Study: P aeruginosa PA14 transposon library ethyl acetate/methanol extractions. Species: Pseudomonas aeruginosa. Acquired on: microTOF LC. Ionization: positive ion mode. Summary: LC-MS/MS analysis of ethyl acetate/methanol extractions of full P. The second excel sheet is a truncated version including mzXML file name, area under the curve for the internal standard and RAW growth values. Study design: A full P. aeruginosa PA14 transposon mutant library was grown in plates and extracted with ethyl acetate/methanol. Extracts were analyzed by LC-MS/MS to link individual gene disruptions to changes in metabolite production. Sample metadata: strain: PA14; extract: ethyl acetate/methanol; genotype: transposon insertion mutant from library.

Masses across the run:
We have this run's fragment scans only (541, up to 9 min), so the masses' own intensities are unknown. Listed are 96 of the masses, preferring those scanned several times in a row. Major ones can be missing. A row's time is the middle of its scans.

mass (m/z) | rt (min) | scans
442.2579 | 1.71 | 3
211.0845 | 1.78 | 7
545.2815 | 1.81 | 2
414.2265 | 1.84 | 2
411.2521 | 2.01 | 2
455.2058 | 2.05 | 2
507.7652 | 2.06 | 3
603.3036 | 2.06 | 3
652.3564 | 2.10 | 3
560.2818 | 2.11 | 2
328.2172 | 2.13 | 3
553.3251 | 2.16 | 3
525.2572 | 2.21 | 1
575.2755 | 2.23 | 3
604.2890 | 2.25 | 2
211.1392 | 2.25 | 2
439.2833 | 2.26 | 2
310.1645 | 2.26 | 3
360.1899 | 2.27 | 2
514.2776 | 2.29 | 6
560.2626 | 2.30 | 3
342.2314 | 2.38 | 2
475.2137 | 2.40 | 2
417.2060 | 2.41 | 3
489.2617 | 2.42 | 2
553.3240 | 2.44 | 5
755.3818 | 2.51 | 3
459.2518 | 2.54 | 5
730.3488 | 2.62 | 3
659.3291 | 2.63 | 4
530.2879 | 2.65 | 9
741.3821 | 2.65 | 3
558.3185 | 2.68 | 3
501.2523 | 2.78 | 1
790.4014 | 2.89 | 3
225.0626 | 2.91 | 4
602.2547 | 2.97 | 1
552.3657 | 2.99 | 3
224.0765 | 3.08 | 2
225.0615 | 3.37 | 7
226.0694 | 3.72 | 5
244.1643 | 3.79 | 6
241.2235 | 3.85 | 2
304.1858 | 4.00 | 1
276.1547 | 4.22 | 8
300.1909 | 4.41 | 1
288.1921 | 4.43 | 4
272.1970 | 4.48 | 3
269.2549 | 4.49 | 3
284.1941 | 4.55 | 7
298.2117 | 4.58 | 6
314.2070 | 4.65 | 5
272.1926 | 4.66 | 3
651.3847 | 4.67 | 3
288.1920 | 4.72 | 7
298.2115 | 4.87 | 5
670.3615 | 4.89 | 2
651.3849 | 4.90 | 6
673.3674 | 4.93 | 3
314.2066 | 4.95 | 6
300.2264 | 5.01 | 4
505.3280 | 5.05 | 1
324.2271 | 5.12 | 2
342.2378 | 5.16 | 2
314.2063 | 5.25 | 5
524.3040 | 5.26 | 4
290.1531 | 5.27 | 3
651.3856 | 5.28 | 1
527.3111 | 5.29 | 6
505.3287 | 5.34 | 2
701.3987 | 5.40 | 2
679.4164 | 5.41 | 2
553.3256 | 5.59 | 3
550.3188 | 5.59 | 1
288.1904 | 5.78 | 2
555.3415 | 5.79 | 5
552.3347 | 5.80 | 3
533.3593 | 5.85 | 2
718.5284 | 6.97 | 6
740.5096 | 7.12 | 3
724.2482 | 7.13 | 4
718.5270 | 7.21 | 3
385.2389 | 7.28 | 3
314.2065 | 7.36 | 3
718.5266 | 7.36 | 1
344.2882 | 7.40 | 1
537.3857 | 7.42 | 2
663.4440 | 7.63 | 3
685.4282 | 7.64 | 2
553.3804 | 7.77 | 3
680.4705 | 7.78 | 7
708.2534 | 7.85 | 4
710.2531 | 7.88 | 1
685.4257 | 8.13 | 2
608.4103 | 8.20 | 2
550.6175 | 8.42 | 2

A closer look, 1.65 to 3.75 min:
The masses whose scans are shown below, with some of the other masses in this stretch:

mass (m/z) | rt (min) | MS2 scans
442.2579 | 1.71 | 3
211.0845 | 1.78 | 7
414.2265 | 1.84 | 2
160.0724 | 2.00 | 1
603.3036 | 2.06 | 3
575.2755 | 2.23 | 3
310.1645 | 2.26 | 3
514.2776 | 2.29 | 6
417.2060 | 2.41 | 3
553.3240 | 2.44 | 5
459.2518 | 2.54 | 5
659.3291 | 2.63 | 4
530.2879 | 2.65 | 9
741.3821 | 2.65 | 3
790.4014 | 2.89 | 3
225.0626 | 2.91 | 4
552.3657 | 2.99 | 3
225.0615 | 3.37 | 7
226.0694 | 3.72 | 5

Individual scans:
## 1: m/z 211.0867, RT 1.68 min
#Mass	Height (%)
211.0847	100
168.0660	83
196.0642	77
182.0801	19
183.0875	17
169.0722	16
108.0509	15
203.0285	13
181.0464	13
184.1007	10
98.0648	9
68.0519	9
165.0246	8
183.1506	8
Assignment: Best ion formula, uncertain: C13H11N2O+. A better scan would help confirm this.

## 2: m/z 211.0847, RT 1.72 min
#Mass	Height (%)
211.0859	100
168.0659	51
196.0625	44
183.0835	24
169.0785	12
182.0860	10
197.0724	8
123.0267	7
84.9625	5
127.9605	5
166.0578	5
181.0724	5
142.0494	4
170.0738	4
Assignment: Likely formula C13H10N2O ([M+H]+, ion C13H11N2O+).

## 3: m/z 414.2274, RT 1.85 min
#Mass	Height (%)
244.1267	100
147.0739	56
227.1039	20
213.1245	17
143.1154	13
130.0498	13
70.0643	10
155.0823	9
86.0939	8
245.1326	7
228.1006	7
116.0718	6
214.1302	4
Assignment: Best ion formula, uncertain: C24H32NO5+. This ion alone may not settle the call. Much of the strong signal is not assigned to this ion.

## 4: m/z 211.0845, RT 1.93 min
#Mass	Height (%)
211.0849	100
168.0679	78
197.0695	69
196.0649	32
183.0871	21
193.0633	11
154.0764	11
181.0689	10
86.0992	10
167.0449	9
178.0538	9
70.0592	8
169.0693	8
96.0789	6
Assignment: Likely formula C13H10N2O ([M+H]+, ion C13H11N2O+).
Fragment ions: m/z 211.0849 precursor; m/z 197.0695 C12H9N2O+ (CH2 lost)
Ranked candidates for C13H10N2O [M+H]+: 0.12 Pyocyanin, C[n+]1c2ccccc2nc2c([O-])cccc21; 0.07 2-Methoxyphenazine, COc1ccc2nc3ccccc3nc2c1; 0.05 1-Methoxyphenazine, COc1cccc2nc3ccccc3nc12; 0.76 other

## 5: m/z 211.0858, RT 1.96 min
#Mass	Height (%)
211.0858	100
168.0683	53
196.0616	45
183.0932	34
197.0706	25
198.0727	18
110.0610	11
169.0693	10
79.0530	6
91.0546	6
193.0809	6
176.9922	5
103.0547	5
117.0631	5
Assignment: Likely Pyocyanin, C[n+]1c2ccccc2nc2c([O-])cccc21 (C13H10N2O, [M+H]+). Class: Diazanaphthalenes.
Fragment ions: m/z 211.0858 precursor; m/z 197.0706 C12H9N2O+ (CH2 lost); m/z 183.0932 C12H11N2+ (CO lost); m/z 103.0547 C8H7+ (C5H4N2O lost); m/z 91.0546 C7H7+ (C6H4N2O lost); m/z 79.0530 C6H7+ (C7H4N2O lost)
Ranked candidates for C13H10N2O [M+H]+: 0.86 Pyocyanin, C[n+]1c2ccccc2nc2c([O-])cccc21; 0.14 other

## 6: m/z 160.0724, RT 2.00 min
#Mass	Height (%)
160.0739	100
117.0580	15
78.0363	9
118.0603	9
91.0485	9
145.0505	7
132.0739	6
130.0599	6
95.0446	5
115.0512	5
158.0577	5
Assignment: Best ion formula, uncertain: C8H11NNaO+. A better scan would help confirm this.

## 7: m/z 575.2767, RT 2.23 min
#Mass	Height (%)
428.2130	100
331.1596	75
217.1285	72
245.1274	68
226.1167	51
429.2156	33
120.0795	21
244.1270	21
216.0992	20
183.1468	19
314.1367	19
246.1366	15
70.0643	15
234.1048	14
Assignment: [M+H]+ of C27H38N6O8; probably NC(=O)CCC(NC(=O)C1CCCN1C(=O)C1CCCN1C(=O)C(N)Cc1ccccc1)C(=O)NC(CO)C(=O)O or a near isomer.
Fragment ions: m/z 246.1366 C12H16N5O+; m/z 245.1274 C14H17N2O2+; m/z 234.1048 C15H12N3+; m/z 217.1285 C8H17N4O3+; m/z 120.0795 C8H10N+; m/z 70.0643 C4H8N+

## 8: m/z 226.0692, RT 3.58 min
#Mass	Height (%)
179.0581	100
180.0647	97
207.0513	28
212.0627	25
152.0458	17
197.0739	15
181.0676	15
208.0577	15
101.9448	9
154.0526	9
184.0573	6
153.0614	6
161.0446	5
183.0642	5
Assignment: Best ion formula, uncertain: C13H9N2O2+. The selected precursor is its M+1 isotope peak.

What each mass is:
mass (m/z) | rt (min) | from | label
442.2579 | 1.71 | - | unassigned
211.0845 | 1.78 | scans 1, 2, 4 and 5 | likely Pyocyanin, C13H10N2O [M+H]+
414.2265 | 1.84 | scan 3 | tentatively C24H32NO5+ (the spectrum may be mixed)
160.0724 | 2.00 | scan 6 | tentatively C8H11NNaO+
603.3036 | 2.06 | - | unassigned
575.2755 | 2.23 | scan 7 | likely NC(=O)CCC(NC(=O)C1CCCN1C(=O)C1CCCN1C(=O)C(N)Cc1ccccc1)C(=O)NC(CO)C(=O)O or an isomer, C27H38N6O8 [M+H]+
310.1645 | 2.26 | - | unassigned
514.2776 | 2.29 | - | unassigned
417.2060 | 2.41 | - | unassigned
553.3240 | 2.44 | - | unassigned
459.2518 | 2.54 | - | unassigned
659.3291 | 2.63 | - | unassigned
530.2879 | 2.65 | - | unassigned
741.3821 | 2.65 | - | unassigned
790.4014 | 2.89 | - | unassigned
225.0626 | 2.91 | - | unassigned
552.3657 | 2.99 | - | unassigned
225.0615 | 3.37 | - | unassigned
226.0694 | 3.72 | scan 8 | perhaps an isotope peak of C13H9N2O2+